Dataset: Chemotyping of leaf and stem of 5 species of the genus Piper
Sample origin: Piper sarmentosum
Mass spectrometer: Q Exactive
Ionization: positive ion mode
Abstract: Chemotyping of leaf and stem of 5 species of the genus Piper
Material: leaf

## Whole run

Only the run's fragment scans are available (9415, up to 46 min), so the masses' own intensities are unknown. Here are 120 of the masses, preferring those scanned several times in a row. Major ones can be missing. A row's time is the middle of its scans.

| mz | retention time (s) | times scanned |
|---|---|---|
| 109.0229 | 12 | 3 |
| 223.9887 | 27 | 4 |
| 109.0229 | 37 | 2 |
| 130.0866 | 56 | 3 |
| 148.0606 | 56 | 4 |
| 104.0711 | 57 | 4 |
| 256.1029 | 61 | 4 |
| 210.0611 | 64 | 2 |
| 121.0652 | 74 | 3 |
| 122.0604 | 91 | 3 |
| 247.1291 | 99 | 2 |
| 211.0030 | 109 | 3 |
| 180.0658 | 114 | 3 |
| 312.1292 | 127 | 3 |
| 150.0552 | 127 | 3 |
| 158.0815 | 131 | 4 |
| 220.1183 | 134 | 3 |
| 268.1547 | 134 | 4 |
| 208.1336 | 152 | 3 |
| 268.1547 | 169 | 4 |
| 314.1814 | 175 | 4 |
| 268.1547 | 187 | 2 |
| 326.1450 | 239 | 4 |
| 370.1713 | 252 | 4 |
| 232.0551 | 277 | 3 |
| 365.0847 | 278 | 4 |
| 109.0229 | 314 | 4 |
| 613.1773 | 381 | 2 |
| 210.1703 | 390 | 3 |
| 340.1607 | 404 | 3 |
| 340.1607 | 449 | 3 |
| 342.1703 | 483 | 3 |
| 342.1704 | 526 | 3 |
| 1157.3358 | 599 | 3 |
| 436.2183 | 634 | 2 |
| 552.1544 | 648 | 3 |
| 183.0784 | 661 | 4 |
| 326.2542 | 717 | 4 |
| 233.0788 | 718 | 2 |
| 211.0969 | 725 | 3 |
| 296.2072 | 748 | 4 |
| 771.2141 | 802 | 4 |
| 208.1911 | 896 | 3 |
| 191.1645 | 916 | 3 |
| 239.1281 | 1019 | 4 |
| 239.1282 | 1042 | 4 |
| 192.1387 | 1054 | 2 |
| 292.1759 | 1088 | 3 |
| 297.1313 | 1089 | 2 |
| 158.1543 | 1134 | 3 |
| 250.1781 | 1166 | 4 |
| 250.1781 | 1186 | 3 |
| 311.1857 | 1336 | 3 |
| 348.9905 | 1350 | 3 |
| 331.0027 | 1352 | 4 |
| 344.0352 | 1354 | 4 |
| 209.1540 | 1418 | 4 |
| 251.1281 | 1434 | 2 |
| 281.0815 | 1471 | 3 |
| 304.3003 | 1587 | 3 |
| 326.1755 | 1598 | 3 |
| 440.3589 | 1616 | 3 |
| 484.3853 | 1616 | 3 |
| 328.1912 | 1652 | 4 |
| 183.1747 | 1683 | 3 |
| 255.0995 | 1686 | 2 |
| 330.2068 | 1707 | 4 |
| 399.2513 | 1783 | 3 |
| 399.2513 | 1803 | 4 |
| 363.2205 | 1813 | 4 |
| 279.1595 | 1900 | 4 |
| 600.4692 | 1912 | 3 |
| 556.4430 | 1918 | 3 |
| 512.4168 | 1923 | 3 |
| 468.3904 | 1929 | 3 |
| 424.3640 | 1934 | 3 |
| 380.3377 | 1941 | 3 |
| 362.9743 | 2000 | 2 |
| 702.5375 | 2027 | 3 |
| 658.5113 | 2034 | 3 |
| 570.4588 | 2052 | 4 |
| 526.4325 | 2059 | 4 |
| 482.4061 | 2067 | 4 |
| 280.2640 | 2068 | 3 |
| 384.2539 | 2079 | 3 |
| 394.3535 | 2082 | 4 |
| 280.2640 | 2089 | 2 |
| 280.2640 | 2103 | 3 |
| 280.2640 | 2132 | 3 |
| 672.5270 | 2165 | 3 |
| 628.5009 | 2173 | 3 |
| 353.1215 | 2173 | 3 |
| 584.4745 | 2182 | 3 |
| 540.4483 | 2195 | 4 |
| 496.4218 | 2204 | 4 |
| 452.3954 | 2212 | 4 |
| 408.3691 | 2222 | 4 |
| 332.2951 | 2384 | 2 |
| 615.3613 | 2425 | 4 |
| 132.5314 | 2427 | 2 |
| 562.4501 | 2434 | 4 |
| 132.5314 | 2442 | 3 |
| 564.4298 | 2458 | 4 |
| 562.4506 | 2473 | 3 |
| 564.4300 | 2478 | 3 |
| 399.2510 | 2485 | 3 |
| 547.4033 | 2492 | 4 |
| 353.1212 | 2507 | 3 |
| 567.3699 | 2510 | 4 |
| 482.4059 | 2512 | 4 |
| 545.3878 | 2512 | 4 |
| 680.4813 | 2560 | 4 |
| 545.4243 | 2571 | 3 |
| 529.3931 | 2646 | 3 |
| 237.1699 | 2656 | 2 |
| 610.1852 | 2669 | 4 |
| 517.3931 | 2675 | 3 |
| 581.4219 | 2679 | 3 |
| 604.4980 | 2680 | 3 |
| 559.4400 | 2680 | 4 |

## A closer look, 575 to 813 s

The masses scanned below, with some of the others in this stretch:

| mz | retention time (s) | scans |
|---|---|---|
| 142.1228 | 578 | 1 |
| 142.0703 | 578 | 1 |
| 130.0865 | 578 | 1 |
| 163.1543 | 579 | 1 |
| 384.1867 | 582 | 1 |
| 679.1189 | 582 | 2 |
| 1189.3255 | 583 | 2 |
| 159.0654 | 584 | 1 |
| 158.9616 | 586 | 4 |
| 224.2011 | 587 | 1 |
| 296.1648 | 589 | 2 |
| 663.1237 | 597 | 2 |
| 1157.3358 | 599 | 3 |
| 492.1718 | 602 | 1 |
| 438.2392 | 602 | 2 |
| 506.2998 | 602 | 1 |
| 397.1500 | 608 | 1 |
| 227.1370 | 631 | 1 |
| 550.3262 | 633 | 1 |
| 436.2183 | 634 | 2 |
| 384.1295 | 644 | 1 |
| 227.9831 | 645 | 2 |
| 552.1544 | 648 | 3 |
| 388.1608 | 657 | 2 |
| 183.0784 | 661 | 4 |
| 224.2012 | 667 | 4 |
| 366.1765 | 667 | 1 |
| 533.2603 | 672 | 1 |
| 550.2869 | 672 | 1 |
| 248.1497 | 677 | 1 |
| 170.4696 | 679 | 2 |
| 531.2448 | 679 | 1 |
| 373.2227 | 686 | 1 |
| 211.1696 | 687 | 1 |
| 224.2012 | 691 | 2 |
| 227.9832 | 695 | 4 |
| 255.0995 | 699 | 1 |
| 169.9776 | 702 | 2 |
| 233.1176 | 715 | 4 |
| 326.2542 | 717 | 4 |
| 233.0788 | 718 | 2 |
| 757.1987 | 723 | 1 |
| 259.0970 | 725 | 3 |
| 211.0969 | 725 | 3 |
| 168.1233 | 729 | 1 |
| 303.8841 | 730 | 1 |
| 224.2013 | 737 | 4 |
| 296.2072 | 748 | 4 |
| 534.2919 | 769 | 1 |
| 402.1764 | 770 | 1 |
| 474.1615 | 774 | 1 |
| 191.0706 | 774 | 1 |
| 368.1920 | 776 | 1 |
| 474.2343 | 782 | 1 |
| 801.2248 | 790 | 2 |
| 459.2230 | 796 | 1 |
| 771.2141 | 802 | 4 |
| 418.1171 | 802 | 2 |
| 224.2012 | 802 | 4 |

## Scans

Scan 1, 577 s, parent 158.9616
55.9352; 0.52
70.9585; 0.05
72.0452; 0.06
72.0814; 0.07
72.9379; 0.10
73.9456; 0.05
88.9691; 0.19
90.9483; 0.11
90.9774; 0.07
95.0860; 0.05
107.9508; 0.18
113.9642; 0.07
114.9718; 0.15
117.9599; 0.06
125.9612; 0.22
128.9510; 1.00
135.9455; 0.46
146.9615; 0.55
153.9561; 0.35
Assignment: Reads as salt cluster ion.

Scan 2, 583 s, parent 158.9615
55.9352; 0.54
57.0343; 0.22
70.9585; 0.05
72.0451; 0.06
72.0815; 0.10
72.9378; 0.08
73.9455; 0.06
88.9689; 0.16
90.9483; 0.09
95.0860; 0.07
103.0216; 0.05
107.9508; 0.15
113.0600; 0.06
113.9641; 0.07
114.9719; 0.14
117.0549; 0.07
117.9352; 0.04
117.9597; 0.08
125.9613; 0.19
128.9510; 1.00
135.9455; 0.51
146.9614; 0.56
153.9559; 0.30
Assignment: Reads as salt cluster ion.

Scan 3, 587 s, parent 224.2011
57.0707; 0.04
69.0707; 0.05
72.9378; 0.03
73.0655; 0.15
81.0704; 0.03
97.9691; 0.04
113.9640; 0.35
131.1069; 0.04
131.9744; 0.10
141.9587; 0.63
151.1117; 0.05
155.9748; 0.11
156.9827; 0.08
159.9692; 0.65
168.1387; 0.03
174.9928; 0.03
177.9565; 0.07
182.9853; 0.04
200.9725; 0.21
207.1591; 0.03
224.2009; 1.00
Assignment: The ion is C14H26NO+. Some main peaks are unassigned, so the spectrum may be mixed.

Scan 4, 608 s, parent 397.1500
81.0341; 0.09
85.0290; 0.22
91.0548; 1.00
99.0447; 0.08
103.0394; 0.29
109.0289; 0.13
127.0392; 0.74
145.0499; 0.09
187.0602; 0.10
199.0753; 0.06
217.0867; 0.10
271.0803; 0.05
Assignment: The ion is C19H25O9+.
Assigned peaks: 81.0341 C5H5O+; 85.0290 C4H5O2+; 91.0548 C7H7+; 99.0447 C5H7O2+; 103.0394 C4H7O3+; 109.0289 C6H5O2+; 127.0392 C6H7O3+; 145.0499 C6H9O4+; 187.0602 C8H11O5+; 199.0753 C13H11O2+; 217.0867 C13H13O3+

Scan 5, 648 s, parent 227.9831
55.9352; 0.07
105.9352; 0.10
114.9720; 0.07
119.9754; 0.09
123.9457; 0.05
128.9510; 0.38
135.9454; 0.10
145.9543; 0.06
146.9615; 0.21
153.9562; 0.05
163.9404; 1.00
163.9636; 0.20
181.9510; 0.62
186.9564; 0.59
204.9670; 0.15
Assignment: Reads as inorganic or metal-containing ion.

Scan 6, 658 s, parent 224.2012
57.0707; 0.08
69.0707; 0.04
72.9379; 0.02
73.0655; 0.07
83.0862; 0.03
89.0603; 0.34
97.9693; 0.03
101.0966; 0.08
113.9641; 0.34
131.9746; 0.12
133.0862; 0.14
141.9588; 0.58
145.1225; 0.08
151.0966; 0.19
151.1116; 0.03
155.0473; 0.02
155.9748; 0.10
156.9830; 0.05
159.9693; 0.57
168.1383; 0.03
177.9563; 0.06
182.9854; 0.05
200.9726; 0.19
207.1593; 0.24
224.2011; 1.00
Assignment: The ion is C14H26NO+. Some main peaks are unassigned, so the spectrum may be mixed.

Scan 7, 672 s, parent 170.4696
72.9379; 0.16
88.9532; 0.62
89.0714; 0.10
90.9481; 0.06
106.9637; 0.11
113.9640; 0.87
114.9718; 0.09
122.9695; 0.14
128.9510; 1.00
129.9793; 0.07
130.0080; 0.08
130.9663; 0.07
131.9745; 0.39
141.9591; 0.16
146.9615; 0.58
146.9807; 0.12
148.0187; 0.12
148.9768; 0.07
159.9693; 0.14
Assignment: Reads as inorganic or metal-containing ion.

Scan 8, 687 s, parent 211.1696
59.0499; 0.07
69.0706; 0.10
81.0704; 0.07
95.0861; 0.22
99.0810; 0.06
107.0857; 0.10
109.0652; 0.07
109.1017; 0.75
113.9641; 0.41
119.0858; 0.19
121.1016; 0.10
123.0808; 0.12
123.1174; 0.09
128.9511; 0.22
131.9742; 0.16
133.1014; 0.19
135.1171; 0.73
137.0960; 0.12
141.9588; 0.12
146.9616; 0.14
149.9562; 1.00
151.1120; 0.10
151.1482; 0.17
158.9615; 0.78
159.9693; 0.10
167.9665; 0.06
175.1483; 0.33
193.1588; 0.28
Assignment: The ion is C13H23O2+. Possibly formed in the source.
Assigned peaks: 59.0499 C3H7O+; 69.0706 C5H9+; 81.0704 C6H9+; 95.0861 C7H11+; 99.0810 C6H11O+; 107.0857 C8H11+; 109.0652 C7H9O+; 109.1017 C8H13+; 121.1016 C9H13+ loss of C4H10O2; 123.0808 C8H11O+ loss of C5H12O; 123.1174 C9H15+ loss of C4H8O2; 133.1014 C10H13+; 135.1171 C10H15+ loss of C3H8O2; 137.0960 C9H13O+ loss of C4H10O; 151.1120 C10H15O+ loss of C3H8O; 151.1482 C11H19+ loss of C2H4O2; 175.1483 C13H19+ loss of 2 H2O; 193.1588 C13H21O+ loss of H2O

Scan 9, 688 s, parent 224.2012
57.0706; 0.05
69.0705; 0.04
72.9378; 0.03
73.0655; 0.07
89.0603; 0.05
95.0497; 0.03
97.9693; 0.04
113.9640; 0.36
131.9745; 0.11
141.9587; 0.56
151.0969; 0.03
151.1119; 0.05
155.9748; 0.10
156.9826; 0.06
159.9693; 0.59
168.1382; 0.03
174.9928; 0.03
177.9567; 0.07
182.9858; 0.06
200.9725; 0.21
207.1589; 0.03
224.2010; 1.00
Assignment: The ion is C14H26NO+. Some main peaks are unassigned, so the spectrum may be mixed.

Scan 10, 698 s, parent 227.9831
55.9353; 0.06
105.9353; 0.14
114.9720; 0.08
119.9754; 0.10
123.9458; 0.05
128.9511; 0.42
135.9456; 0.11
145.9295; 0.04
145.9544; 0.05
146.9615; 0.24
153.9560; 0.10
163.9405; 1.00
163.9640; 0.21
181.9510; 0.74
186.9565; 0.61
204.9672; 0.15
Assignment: Reads as inorganic or metal-containing ion.

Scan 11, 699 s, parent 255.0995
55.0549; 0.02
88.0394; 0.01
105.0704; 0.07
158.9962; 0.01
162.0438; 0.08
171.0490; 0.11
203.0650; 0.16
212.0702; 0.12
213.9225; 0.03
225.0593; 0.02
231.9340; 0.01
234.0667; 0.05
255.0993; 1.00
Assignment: The ion is C14H16NaO3+. Another ion of the same compound would help confirm this.

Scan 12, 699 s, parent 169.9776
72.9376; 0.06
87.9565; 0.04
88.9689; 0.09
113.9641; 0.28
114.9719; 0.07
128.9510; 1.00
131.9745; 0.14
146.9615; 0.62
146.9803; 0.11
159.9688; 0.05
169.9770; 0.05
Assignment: Reads as inorganic or metal-containing ion.

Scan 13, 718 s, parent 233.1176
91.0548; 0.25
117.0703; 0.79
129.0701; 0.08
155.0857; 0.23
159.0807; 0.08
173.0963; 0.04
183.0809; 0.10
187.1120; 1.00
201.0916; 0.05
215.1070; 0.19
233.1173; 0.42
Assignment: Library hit: Dihydrokavain; C14H16O3; [M+H]+; COC1=CC(=O)OC(CCc2ccccc2)C1.
Assigned peaks: 91.0548 C7H7+ benzyl/tropylium; 117.0703 C9H9+; 129.0701 C10H9+; 155.0857 C12H11+ loss of C2H6O3; 159.0807 C11H11O+ loss of C3H6O2; 173.0963 C12H13O+ loss of C2H4O2; 183.0809 C13H11O+; 187.1120 C13H15O+ loss of CH2O2; 201.0916 C13H13O2+ loss of CH4O; 215.1070 C14H15O2+ loss of H2O; 233.1173 C14H17O3+ (precursor)

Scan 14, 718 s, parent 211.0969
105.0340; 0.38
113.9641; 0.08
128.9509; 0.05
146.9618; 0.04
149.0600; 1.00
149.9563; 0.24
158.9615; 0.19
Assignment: Ion C11H15O4+, likely [M+H]+ of C11H14O4; structure open.
Chance of each structure for C11H14O4 [M+H]+: 2-(2-Hydroxyethoxy)ethyl benzoate, O=C(OCCOCCO)c1ccccc1 (0.39); not listed (0.61)
Assigned peaks: 105.0340 C7H5O+; 149.0600 C9H9O2+ loss of C2H6O2

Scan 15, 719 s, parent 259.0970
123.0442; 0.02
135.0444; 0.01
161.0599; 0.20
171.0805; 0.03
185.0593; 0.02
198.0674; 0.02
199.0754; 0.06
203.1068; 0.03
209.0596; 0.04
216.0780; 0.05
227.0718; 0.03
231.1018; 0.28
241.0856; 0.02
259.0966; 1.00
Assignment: Putatively Yangonin (C15H14O4, [M+H]+): COc1ccc(C=Cc2cc(OC)cc(=O)o2)cc1.
Assigned peaks: 123.0442 C7H7O2+; 135.0444 C8H7O2+; 161.0599 C10H9O2+ loss of C5H6O2; 171.0805 C12H11O+ loss of C3H4O3; 185.0593 C12H9O2+ loss of C3H6O2; 199.0754 C13H11O2+ loss of C2H4O2; 203.1068 C13H15O2+ loss of C2O2; 209.0596 C14H9O2+; 216.0780 C13H12O3+•; 231.1018 C14H15O3+ loss of CO; 241.0856 C15H13O3+ loss of H2O; 259.0966 C15H15O4+ (precursor)

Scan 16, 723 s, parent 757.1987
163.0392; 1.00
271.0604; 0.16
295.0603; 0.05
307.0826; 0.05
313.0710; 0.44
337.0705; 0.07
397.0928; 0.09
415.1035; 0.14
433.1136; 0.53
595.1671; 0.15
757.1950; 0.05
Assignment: [M+H]+ of C36H36O18; a weak lead is O=C(C=Cc1ccc(O)c(O)c1)OCC1OC(OC2C(c3c(O)cc4oc(-c5ccc(O)cc5)cc(=O)c4c3O)OC(CO)C(O)C2O)C(O)C(O)C1O or something close to it.
Chance of each structure for C36H36O18 [M+H]+: O=C(C=Cc1ccc(O)c(O)c1)OCC1OC(OC2C(c3c(O)cc4oc(-c5ccc(O)cc5)cc(=O)c4c3O)OC(CO)C(O)C2O)C(O)C(O)C1O (0.23); Isovitexin 7-O-(6'''-caffeoyl)-glucopyranoside, O=C(C=Cc1ccc(O)c(O)c1)OCC1OC(Oc2cc3oc(-c4ccc(O)cc4)cc(=O)c3c(O)c2C2OC(CO)C(O)C(O)C2O)C(O)C(O)C1O (0.08); not listed (0.69)
Assigned peaks: 163.0392 C9H7O3+; 271.0604 C15H11O5+; 295.0603 C17H11O5+; 307.0826 C15H15O7+; 313.0710 C17H13O6+; 337.0705 C19H13O6+; 397.0928 C21H17O8+; 415.1035 C21H19O9+; 433.1136 C21H21O10+; 595.1671 C27H31O15+; 757.1950 C36H37O18+ (precursor)

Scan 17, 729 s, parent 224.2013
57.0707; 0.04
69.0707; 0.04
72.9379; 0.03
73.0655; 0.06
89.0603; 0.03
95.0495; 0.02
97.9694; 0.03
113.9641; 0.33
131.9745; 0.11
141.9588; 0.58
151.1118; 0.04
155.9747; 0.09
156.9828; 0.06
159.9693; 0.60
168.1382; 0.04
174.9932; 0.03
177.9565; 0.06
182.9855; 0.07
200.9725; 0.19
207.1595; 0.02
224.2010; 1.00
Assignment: The ion is C14H26NO+. Some main peaks are unassigned, so the spectrum may be mixed.

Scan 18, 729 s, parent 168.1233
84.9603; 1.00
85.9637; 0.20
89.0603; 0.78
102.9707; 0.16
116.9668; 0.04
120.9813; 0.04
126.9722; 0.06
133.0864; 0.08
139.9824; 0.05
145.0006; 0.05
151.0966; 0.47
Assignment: Ion C6H18NO4+, likely [M+NH4]+ of C6H14O4; structure open. Some main peaks are unassigned, so the spectrum may be mixed.

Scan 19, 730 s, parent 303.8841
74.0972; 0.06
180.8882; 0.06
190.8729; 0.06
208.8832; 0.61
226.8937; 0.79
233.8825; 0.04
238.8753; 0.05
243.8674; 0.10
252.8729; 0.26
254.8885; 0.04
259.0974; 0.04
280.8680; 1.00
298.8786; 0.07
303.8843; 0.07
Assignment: Reads as inorganic or metal-containing ion.

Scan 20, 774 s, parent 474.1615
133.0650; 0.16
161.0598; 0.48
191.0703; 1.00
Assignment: Ion C20H28NO12+, likely [M+NH4]+ of C20H24O12; structure open. This scan alone may not settle the call.
Assigned peaks: 133.0650 C9H9O+; 161.0598 C10H9O2+; 191.0703 C11H11O3+

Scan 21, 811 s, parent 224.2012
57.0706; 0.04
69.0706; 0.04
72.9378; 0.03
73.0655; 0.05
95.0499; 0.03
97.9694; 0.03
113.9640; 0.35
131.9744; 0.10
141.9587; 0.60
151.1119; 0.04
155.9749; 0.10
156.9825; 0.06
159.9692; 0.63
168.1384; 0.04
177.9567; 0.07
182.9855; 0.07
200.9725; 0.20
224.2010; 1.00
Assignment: The ion is C14H26NO+. Some main peaks are unassigned, so the spectrum may be mixed.

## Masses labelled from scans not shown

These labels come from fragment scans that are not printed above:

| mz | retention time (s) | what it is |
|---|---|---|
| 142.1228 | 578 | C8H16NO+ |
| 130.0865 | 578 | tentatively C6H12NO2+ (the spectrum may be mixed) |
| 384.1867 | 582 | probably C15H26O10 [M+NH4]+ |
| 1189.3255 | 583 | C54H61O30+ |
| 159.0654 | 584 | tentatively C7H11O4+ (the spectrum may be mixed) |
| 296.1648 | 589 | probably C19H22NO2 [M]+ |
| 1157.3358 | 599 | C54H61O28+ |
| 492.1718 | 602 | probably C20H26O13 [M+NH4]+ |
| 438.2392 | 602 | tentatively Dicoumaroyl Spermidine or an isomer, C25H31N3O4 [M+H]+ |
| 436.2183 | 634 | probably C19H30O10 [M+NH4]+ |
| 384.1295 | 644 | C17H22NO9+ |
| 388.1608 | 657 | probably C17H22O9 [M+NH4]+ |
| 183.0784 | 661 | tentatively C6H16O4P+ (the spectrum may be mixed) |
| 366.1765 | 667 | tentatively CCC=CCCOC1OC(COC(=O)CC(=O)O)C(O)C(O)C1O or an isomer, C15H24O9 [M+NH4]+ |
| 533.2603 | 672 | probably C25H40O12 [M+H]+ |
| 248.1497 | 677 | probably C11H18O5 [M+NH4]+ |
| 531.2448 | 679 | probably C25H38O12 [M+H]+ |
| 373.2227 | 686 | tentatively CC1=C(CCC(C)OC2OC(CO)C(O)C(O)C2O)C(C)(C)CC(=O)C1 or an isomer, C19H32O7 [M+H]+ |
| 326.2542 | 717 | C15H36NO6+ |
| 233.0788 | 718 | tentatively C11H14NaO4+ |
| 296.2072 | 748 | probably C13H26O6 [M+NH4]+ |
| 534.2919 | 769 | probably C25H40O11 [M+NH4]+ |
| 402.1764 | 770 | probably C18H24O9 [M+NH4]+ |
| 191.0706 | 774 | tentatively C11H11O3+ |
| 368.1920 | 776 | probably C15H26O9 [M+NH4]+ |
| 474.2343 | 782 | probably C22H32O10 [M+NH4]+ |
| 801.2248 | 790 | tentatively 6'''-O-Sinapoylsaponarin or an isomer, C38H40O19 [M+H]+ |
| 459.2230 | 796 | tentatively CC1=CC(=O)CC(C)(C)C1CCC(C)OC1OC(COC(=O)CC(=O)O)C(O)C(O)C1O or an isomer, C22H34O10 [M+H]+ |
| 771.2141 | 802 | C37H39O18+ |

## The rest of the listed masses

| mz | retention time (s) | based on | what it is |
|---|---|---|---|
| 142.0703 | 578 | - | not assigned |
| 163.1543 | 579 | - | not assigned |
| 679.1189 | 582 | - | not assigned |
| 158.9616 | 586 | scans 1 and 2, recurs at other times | probably a salt cluster ion (perhaps background, or a peak's tail) |
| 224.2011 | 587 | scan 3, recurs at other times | probably C14H26NO+ (the spectrum may be mixed) (perhaps background, or a peak's tail) |
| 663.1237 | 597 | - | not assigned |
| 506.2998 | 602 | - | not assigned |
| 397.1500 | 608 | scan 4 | C19H25O9+ |
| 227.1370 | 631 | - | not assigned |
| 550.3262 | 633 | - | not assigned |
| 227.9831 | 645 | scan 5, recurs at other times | probably an inorganic or metal-containing ion (perhaps background, or a peak's tail) |
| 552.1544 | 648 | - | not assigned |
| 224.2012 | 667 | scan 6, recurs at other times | probably C14H26NO+ (the spectrum may be mixed) (perhaps background, or a peak's tail) |
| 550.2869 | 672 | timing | probably [M+NH4]+ of the molecule that gives 533.2603 (C25H40O12) |
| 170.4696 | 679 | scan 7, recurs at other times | probably an inorganic or metal-containing ion (perhaps background, or a peak's tail) |
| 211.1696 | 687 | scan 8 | C13H23O2+ |
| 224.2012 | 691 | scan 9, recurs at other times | probably C14H26NO+ (the spectrum may be mixed) (perhaps background, or a peak's tail) |
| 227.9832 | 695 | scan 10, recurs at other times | probably an inorganic or metal-containing ion (perhaps background, or a peak's tail) |
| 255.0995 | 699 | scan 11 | probably C14H16NaO3+ |
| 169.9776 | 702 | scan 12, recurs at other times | probably an inorganic or metal-containing ion (perhaps background, or a peak's tail) |
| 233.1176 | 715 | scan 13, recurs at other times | putatively Dihydrokavain, C14H16O3 [M+H]+ (perhaps background, or a peak's tail) |
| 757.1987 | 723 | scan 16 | tentatively O=C(C=Cc1ccc(O)c(O)c1)OCC1OC(OC2C(c3c(O)cc4oc(-c5ccc(O)cc5)cc(=O)c4c3O)OC(CO)C(O)C2O)C(O)C(O)C1O or an isomer, C36H36O18 [M+H]+ |
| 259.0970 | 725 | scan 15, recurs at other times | putatively Yangonin, C15H14O4 [M+H]+ (perhaps background, or a peak's tail) |
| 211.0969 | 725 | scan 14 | probably C11H14O4 [M+H]+ |
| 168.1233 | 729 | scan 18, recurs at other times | probably C6H14O4 [M+NH4]+ (the spectrum may be mixed) (perhaps background, or a peak's tail) |
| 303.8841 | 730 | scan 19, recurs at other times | probably an inorganic or metal-containing ion (perhaps background, or a peak's tail) |
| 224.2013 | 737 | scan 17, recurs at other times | probably C14H26NO+ (the spectrum may be mixed) (perhaps background, or a peak's tail) |
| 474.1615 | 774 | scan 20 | probably C20H24O12 [M+NH4]+ |
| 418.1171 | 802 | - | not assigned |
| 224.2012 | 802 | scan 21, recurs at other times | probably C14H26NO+ (the spectrum may be mixed) (perhaps background, or a peak's tail) |

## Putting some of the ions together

- At 672 s, 2 masses probably come from one molecule, C25H40O12: 533.2603 [M+H]+ and 550.2869 [M+NH4]+.